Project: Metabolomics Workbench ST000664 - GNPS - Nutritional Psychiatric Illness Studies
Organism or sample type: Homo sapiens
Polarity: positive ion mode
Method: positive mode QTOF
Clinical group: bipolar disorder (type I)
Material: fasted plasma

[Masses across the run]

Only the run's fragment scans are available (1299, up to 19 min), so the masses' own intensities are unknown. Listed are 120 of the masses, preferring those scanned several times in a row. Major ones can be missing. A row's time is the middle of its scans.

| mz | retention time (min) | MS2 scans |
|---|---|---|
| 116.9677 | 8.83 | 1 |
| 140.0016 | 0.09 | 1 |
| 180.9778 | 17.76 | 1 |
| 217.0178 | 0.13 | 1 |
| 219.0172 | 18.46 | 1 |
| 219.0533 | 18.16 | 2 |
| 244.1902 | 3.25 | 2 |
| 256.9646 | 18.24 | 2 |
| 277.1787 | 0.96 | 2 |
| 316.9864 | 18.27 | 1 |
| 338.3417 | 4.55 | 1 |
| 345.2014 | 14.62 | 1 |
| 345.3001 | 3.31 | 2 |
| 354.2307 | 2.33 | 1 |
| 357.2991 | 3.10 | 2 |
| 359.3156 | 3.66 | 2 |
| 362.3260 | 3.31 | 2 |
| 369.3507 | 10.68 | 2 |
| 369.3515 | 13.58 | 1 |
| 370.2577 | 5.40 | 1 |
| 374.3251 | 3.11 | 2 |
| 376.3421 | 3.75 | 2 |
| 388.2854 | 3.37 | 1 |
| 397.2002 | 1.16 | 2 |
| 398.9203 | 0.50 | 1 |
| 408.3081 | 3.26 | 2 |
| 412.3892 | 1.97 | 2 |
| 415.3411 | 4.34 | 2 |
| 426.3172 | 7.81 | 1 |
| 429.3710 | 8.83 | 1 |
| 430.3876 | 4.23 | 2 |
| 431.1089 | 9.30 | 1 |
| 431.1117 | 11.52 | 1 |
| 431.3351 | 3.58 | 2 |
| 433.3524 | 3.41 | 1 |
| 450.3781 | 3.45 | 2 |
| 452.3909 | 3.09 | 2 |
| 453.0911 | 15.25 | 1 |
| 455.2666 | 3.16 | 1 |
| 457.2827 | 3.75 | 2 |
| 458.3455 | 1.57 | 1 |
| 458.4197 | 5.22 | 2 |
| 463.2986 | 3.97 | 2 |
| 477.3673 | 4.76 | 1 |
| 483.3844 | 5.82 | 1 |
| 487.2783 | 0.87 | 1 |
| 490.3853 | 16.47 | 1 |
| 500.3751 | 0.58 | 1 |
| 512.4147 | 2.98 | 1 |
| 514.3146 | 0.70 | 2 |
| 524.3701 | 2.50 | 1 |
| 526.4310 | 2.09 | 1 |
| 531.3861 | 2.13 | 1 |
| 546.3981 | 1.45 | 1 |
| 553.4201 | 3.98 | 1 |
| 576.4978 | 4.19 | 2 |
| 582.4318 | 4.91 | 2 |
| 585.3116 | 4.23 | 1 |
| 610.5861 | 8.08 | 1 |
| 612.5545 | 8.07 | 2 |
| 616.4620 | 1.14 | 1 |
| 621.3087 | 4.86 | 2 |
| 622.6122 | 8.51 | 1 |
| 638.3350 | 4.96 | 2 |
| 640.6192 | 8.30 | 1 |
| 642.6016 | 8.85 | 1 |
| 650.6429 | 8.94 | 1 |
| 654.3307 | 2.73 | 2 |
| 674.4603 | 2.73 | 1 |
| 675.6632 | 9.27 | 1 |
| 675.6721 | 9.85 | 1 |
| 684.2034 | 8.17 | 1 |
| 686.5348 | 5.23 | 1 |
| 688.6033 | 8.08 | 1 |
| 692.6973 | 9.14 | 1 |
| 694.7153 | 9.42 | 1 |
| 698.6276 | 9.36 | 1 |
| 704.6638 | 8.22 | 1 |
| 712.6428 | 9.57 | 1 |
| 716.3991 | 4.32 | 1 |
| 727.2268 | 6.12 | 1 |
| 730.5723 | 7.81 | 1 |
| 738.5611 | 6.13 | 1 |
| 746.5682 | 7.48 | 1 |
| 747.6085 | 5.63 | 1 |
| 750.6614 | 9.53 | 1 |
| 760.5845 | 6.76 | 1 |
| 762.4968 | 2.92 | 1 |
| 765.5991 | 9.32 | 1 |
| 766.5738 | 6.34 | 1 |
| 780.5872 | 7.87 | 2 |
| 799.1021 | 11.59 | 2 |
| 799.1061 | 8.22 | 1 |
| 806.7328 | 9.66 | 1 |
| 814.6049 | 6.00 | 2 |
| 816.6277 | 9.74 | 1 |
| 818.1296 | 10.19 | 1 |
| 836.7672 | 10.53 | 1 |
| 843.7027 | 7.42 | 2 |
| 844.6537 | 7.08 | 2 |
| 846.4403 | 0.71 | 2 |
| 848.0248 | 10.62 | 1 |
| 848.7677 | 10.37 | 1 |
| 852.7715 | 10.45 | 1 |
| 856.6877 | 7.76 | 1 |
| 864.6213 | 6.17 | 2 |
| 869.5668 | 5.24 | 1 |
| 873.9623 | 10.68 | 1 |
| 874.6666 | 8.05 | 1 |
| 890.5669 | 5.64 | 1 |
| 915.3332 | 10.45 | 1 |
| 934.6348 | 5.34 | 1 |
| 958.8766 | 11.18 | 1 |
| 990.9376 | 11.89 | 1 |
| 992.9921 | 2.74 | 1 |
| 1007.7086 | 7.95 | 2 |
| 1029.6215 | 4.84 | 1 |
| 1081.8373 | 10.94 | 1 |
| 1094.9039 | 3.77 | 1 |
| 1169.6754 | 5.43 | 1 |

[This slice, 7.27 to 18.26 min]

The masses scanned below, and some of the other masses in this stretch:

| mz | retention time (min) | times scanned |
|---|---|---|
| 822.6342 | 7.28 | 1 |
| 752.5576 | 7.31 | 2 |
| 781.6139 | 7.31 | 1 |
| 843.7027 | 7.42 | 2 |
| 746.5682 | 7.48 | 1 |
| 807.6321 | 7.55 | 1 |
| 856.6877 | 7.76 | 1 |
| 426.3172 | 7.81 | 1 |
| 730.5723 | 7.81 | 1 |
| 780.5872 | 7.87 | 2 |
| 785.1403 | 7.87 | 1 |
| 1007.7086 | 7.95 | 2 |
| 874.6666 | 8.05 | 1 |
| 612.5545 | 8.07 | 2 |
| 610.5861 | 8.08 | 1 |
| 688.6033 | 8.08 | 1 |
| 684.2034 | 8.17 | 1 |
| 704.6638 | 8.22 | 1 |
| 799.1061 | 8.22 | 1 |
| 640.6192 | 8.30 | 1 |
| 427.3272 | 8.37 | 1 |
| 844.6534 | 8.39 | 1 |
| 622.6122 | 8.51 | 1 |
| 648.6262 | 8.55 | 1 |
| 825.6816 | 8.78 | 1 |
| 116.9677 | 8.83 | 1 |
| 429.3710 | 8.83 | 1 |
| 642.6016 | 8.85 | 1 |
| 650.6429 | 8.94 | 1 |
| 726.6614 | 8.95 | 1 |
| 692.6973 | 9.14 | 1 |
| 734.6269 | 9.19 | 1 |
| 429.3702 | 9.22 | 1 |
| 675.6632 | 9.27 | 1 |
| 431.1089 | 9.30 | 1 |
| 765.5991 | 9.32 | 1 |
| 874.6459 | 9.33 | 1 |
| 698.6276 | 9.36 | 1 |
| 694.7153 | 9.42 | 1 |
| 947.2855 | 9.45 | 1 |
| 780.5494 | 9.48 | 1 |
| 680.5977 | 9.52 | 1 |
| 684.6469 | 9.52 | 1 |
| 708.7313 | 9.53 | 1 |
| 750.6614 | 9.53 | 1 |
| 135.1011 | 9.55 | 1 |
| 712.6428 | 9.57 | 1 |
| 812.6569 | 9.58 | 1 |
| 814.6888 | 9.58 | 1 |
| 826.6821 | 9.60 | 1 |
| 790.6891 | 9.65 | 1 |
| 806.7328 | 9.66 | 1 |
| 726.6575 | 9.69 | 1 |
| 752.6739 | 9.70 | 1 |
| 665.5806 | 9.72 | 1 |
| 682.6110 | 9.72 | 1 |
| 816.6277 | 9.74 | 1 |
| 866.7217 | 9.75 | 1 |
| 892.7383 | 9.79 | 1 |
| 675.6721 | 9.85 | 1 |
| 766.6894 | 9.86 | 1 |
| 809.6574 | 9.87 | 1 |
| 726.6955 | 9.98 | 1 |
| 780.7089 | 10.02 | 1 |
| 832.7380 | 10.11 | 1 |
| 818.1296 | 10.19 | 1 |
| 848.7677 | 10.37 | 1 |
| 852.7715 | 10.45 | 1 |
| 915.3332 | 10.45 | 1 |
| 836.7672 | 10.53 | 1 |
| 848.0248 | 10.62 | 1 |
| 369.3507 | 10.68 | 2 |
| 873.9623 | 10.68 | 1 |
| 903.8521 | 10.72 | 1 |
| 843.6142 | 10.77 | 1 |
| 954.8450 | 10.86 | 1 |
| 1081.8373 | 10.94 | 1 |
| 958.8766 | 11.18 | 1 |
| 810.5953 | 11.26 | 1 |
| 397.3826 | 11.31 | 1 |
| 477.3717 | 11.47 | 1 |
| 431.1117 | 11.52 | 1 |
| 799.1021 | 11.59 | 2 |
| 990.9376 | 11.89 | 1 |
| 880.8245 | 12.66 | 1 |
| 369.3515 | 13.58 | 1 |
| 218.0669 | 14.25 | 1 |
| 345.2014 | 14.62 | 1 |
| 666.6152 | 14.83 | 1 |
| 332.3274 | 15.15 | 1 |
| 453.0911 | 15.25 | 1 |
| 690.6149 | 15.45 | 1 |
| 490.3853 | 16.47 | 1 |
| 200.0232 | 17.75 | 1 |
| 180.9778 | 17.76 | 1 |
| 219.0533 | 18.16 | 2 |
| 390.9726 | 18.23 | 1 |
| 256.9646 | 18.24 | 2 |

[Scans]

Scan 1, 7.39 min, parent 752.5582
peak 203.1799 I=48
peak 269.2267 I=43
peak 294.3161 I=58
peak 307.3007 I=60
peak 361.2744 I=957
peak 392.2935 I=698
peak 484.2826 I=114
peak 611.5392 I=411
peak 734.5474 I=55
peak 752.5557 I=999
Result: Lipid PE O-38:5 (C43H78NO7P, [M+H]+); chains and positions are not fixed. Confidence 0.99.
Peak formulas, by exact mass:
  203.1799: C15H23+
  269.2267: C20H29+
  294.3161: C20H40N+
  307.3007: C21H39O+
  361.2744: C23H37O3+
  484.2826: C25H43NO6P+
  611.5392: C41H71O3+
  734.5474: C43H77NO6P+ (H2O lost)
  752.5557: precursor

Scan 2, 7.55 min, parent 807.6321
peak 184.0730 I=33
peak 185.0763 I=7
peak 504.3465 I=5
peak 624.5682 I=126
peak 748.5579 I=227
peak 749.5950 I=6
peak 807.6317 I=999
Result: Ion formula C45H89N2NaO6P+; adduct and structure open.

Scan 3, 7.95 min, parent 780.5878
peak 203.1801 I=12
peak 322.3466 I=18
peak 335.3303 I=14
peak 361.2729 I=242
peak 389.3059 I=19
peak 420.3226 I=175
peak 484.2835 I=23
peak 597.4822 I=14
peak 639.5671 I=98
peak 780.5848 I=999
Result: Tentative: PE O-40:5 (C45H82NO7P, [M+H]+). Only the total of carbons and double bonds is known. Compound class: ether phosphatidylethanolamine.
Peak formulas, by exact mass:
  203.1801: C15H23+
  322.3466: C22H44N+
  335.3303: C23H43O+
  361.2729: C23H37O3+
  420.3226: C22H47NO4P+
  484.2835: C25H43NO6P+
  780.5848: precursor

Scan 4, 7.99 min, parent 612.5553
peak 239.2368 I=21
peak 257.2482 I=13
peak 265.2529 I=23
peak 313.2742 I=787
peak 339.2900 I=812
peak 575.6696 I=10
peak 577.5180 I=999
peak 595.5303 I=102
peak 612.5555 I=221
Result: Level 3: DG 16:0_18:1 | C37H70O5 | [M+NH4]+. Chain lengths come from the fragments; sn-positions and double-bond positions are open.
Peak formulas, by exact mass:
  313.2742: C19H37O3+
  339.2900: C21H39O3+
  577.5180: C37H69O4+ (H2O + NH3 lost)
  595.5303: C37H71O5+ (NH3 lost)
  612.5555: precursor

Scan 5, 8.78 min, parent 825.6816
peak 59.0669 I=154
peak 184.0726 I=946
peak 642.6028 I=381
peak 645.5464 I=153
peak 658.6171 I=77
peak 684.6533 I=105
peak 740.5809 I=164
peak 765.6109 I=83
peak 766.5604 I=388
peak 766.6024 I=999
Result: Best ion formula, uncertain: C48H94N2O6P+.

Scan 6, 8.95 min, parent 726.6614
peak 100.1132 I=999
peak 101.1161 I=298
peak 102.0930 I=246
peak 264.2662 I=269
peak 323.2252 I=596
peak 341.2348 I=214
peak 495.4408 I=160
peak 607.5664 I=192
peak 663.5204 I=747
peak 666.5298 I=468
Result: Best ion formula, uncertain: C44H88NO6+.

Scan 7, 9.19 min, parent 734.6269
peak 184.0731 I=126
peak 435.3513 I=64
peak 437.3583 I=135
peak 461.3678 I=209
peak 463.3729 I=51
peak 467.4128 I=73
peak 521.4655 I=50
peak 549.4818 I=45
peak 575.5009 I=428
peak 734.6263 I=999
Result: Best ion formula, uncertain: C45H84NO6+.
Peak formulas, by exact mass:
  467.4128: C29H55O4+
  575.5009: C37H67O4+
  734.6263: precursor

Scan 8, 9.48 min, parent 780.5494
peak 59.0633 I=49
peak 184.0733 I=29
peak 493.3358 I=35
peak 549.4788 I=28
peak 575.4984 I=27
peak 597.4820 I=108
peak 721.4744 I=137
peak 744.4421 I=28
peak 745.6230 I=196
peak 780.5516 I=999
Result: Best ion formula, uncertain: C42H80NNaO8P+. The call may need more than this one scan.

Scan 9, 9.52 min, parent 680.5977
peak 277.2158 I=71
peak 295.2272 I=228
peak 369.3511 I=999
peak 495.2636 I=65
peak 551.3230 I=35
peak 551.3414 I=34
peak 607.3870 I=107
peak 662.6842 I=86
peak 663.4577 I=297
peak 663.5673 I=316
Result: Best ion formula, uncertain: C45H78NO3+. Another ion of the same compound would help confirm this. Confidence 0.76.
Peak formulas, by exact mass:
  277.2158: C18H29O2+
  295.2272: C18H31O3+
  369.3511: C27H45+

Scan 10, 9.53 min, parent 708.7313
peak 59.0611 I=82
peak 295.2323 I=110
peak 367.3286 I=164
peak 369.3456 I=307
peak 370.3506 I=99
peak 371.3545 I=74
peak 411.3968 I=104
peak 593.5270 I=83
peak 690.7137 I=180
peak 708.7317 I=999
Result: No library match. No confident formula. Low-mass fragments fit 59.0611 C2H7N2+.

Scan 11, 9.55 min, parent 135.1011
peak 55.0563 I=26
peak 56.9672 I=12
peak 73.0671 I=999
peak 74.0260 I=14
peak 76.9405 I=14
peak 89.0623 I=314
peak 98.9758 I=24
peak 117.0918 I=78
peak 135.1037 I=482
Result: Best ion formula, uncertain: C6H15O3+. The call may need more than this one scan. Much of the strong signal is not assigned to this ion.

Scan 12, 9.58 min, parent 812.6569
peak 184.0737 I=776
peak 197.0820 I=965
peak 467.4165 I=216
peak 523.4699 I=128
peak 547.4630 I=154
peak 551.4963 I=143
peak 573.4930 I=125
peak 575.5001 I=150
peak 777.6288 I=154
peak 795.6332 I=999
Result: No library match. No confident formula. Precursor loses NH3 to 795.6332.

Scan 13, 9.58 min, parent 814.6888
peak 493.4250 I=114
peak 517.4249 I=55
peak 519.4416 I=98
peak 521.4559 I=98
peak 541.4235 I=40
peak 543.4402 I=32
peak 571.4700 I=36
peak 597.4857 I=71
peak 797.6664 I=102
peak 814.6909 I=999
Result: Level 3: TG 48:5 | C51H88O6 | [M+NH4]+.
Peak formulas, by exact mass:
  493.4250: C31H57O4+
  517.4249: C33H57O4+
  519.4416: C33H59O4+
  521.4559: C33H61O4+
  541.4235: C35H57O4+
  543.4402: C35H59O4+
  571.4700: C37H63O4+
  597.4857: C39H65O4+
  797.6664: C51H89O6+ (NH3 lost)
  814.6909: precursor

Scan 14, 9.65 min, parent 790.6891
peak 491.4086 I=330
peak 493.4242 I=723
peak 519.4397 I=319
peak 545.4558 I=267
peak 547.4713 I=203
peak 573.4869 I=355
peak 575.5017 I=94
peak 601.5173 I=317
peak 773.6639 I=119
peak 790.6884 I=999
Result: triacylglycerol; TG 46:3; C49H88O6; [M+NH4]+. Sum composition; the individual chains are not resolved.
Peak formulas, by exact mass:
  491.4086: C31H55O4+
  493.4242: C31H57O4+
  519.4397: C33H59O4+
  545.4558: C35H61O4+
  547.4713: C35H63O4+
  573.4869: C37H65O4+
  575.5017: C37H67O4+
  601.5173: C39H69O4+
  773.6639: C49H89O6+ (NH3 lost)
  790.6884: precursor

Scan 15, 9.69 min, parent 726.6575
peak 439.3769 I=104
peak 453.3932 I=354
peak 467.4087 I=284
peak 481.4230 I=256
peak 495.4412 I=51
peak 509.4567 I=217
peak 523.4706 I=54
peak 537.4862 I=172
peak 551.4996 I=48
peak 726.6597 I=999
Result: Lipid: TG 41:0 (C44H84O6, [M+NH4]+).
Peak formulas, by exact mass:
  439.3769: C27H51O4+
  453.3932: C28H53O4+
  467.4087: C29H55O4+
  481.4230: C30H57O4+
  495.4412: C31H59O4+
  509.4567: C32H61O4+
  523.4706: C33H63O4+
  537.4862: C34H65O4+
  726.6597: precursor

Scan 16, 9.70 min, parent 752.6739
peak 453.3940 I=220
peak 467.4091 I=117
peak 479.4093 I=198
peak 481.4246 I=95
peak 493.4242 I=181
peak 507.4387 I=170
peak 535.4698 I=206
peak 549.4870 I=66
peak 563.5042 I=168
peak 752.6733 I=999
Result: [M+NH4]+ of TG 43:1, C46H86O6 (rule-based lipid annotation).
Peak formulas, by exact mass:
  453.3940: C28H53O4+
  467.4091: C29H55O4+
  479.4093: C30H55O4+
  481.4246: C30H57O4+
  493.4242: C31H57O4+
  507.4387: C32H59O4+
  535.4698: C34H63O4+
  549.4870: C35H65O4+
  563.5042: C36H67O4+
  752.6733: precursor

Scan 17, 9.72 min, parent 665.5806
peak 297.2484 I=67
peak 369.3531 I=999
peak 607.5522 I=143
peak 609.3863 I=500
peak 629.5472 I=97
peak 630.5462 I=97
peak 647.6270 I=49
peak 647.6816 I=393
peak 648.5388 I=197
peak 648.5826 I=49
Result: Best ion formula, uncertain: C45H77O3+. A better scan would help confirm this.

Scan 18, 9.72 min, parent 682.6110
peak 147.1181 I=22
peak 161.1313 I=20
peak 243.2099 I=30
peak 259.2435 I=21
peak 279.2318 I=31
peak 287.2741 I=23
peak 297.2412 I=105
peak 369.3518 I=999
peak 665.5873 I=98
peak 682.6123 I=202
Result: Lipid CE 18:2;O (C45H76O3, [M+NH4]+); chains and positions are not fixed. Confidence 0.99.
Peak formulas, by exact mass:
  297.2412: C18H33O3+
  369.3518: C27H45+
  665.5873: C45H77O3+ (NH3 lost)
  682.6123: precursor

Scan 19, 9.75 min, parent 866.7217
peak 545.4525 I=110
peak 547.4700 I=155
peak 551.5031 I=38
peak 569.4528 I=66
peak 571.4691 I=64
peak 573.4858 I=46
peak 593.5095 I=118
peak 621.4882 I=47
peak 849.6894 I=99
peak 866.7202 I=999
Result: Ion formula C55H96NO6+; adduct and structure open.

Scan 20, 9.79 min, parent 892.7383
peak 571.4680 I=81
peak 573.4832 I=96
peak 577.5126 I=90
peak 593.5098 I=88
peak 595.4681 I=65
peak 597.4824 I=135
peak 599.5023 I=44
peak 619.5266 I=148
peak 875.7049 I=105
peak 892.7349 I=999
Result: Ion formula C57H98NO6+; adduct and structure open. A better scan would help confirm this.

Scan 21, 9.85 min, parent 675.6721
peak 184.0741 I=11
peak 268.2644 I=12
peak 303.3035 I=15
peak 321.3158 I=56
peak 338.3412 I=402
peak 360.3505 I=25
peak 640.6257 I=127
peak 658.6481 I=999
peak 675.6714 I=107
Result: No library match. Candidate ion formulas, none certain: C44H87N2O2+, score 0.89. If C44H87N2O2+: fragment formulas: 658.6481 C44H84NO2+, 338.3412 C22H44NO+, 321.3158 C22H41O+. Precursor loses NH3 to 658.6481.

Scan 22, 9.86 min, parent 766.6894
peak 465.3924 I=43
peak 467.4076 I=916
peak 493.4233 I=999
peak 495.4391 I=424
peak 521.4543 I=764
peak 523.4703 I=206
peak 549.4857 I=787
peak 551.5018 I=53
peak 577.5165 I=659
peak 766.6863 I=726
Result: Level 3: TG 44:1 | C47H88O6 | [M+NH4]+. Sum composition; the individual chains are not resolved.
Peak formulas, by exact mass:
  465.3924: C29H53O4+
  467.4076: C29H55O4+
  493.4233: C31H57O4+
  495.4391: C31H59O4+
  521.4543: C33H61O4+
  523.4703: C33H63O4+
  549.4857: C35H65O4+
  551.5018: C35H67O4+
  577.5165: C37H69O4+
  766.6863: precursor

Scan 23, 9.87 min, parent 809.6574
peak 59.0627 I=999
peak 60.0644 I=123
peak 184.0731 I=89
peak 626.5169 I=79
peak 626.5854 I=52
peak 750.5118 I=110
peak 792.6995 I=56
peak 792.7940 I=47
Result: Ion formula C50H90NaO6+; adduct and structure open. Another ion of the same compound would help confirm this.

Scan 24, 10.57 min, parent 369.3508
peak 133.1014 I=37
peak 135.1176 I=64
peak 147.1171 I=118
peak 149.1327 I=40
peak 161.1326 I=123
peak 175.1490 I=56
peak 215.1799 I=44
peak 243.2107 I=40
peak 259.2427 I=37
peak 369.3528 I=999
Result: Ion formula C27H45+; adduct and structure open. Confidence 1.00. Class: Steroids and steroid derivatives.
Peak formulas, by exact mass:
  133.1014: C10H13+
  135.1176: C10H15+
  147.1171: C11H15+
  149.1327: C11H17+
  161.1326: C12H17+
  175.1490: C13H19+
  215.1799: C16H23+
  243.2107: C18H27+
  259.2427: C19H31+
  369.3528: precursor

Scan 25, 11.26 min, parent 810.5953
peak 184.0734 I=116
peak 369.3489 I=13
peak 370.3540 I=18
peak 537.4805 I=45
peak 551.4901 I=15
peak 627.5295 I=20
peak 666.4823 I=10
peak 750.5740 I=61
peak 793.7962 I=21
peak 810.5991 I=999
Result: Likely formula C46H84NO8P ([M+H]+, ion C46H85NO8P+). Confidence 0.73.
Peak formulas, by exact mass:
  184.0734: C5H15NO4P+
  810.5991: precursor

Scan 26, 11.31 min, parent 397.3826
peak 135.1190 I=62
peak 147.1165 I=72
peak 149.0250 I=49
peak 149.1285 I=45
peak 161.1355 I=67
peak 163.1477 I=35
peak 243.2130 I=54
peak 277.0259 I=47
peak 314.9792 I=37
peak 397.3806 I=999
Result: Best ion formula, uncertain: C29H49+.

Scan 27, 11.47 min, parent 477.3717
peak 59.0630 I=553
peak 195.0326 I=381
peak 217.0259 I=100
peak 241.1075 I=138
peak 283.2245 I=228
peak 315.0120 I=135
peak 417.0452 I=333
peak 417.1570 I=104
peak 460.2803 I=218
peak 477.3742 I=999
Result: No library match. No confident formula.

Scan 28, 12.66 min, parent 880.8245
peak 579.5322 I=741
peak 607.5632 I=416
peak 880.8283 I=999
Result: Best ion formula, uncertain: C55H110NO6+.
Peak formulas, by exact mass:
  579.5322: C37H71O4+
  607.5632: C39H75O4+
  880.8283: precursor

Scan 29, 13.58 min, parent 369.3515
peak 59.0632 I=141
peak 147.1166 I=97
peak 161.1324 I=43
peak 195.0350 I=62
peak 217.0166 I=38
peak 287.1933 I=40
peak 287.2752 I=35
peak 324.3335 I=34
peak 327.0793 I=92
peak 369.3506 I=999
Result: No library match. No confident formula. Low-mass fragments fit 161.1324 C12H17+, 147.1166 C11H15+.

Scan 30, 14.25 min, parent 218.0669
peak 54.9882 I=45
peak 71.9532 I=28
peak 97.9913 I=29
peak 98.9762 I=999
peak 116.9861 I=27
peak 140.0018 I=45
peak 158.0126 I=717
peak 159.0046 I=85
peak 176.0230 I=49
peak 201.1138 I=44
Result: Probably not a sample metabolite as such: calcium adduct ion, CaC5H17NO4Na+. Confidence 0.55.

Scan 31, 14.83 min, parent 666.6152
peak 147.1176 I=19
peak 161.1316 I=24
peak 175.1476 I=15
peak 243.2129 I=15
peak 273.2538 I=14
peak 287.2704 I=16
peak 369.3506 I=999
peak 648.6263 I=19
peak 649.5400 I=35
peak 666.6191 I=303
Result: Lipid: CE 18:2 (C45H76O2, [M+NH4]+).
Peak formulas, by exact mass:
  369.3506: C27H45+
  666.6191: precursor

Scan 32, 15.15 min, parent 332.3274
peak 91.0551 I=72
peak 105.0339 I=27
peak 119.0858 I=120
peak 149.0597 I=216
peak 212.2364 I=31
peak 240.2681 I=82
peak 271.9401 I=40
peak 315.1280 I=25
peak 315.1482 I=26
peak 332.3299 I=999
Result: Best ion formula, uncertain: C23H42N+.

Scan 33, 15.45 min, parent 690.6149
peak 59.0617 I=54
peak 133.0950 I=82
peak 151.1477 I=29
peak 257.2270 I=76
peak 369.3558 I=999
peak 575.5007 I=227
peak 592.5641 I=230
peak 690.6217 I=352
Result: Best ion formula, uncertain: C47H80NO2+.

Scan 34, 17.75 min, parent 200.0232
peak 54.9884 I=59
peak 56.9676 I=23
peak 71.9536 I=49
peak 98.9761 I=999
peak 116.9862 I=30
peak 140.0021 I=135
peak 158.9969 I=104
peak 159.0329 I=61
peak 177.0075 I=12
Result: Probably not a sample metabolite as such: calcium adduct ion, CaC6H10NO4+. Confidence 0.80.

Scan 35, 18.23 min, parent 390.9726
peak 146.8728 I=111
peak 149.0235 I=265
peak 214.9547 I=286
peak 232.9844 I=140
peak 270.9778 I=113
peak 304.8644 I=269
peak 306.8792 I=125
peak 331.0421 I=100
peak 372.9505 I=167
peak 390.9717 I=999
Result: Reads as inorganic or metal-containing ion. Confidence 0.65.

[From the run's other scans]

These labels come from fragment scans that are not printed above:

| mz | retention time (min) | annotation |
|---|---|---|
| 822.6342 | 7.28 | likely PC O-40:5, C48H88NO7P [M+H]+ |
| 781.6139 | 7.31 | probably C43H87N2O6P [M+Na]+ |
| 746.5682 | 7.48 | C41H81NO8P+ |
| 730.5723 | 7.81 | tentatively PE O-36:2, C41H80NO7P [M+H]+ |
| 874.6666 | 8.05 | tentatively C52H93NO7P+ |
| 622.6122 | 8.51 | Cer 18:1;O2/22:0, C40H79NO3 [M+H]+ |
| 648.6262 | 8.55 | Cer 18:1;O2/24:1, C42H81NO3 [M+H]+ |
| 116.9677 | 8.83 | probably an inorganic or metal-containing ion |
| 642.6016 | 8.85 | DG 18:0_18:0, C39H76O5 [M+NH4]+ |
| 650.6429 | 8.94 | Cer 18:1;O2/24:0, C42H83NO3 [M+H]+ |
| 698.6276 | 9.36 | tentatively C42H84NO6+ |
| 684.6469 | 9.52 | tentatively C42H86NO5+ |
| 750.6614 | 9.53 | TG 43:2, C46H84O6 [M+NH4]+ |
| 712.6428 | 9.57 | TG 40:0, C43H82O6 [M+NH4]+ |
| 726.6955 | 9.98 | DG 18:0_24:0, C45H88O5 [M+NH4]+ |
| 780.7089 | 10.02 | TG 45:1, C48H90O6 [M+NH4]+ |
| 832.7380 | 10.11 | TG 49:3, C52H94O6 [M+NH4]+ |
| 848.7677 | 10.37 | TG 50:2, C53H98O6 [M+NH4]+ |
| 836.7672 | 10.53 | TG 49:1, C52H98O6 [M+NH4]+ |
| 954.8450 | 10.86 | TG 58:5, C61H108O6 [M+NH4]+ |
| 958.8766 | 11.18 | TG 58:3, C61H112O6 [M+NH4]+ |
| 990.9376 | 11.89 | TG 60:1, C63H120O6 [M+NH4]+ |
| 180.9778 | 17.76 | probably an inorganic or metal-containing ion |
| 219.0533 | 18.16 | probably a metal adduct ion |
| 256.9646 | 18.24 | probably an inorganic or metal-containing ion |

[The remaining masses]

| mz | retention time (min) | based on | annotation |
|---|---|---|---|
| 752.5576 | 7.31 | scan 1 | PE O-38:5, C43H78NO7P [M+H]+ |
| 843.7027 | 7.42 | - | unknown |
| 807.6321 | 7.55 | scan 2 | probably C45H89N2NaO6P+ |
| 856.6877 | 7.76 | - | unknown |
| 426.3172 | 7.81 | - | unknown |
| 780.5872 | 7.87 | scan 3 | tentatively PE O-40:5 or an isomer, C45H82NO7P [M+H]+ |
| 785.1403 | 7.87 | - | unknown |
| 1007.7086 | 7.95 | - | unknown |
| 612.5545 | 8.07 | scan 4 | DG 16:0_18:1, C37H70O5 [M+NH4]+ |
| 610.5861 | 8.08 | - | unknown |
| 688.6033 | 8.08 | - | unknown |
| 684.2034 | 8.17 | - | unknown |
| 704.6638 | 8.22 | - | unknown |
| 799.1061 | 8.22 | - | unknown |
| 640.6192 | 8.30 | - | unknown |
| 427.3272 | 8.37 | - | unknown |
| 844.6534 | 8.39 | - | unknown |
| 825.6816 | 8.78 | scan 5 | tentatively C48H94N2O6P+ |
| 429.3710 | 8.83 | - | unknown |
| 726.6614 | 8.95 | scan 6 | tentatively C44H88NO6+ |
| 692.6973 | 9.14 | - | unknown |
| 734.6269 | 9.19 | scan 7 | tentatively C45H84NO6+ |
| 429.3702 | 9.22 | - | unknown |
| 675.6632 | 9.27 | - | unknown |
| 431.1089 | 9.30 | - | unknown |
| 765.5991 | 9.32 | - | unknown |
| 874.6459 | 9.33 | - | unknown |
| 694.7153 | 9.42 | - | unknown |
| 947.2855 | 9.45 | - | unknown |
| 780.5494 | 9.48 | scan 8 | tentatively C42H80NNaO8P+ |
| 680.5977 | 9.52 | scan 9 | tentatively C45H78NO3+ |
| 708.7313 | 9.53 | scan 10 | unknown |
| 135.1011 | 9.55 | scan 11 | tentatively C6H15O3+ (the spectrum may be mixed) |
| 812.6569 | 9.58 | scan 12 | unknown |
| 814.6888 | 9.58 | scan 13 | TG 48:5, C51H88O6 [M+NH4]+ |
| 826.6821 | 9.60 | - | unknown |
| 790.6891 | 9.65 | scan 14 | TG 46:3, C49H88O6 [M+NH4]+ |
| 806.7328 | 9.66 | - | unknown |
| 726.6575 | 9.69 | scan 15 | TG 41:0, C44H84O6 [M+NH4]+ |
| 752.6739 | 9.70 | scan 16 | TG 43:1, C46H86O6 [M+NH4]+ |
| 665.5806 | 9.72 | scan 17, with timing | probably [M+H]+ of the molecule that gives 682.6110 (CE 18:2;O) |
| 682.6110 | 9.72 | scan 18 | CE 18:2;O, C45H76O3 [M+NH4]+ |
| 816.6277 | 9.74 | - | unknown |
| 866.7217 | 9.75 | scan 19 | probably C55H96NO6+ |
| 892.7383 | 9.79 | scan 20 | probably C57H98NO6+ |
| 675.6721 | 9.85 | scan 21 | unknown |
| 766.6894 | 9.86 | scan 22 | TG 44:1, C47H88O6 [M+NH4]+ |
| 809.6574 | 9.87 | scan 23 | probably C50H90NaO6+ |
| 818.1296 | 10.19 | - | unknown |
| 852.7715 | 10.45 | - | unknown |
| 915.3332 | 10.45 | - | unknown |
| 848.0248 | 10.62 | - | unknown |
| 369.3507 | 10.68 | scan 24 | C27H45+ |
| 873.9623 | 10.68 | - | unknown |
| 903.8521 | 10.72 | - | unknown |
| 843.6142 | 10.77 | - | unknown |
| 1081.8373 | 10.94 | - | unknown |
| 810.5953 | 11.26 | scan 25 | probably C46H84NO8P [M+H]+ |
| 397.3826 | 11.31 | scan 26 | tentatively C29H49+ |
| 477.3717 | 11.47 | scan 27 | unknown |
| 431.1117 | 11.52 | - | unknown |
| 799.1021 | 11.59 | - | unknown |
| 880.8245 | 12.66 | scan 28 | tentatively C55H110NO6+ |
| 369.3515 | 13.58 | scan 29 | unknown |
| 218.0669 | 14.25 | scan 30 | probably a calcium adduct ion |
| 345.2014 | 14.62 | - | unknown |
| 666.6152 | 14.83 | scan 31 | CE 18:2, C45H76O2 [M+NH4]+ |
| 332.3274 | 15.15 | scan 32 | tentatively C23H42N+ |
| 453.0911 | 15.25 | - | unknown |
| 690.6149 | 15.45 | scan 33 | tentatively C47H80NO2+ |
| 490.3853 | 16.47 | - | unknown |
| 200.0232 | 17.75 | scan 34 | probably a calcium adduct ion |
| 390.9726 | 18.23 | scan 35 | probably an inorganic or metal-containing ion |

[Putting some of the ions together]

- At 9.72 min, 2 masses probably come from one molecule, CE 18:2;O (C45H76O3): 682.6110 [M+NH4]+ and 665.5806 [M+H]+.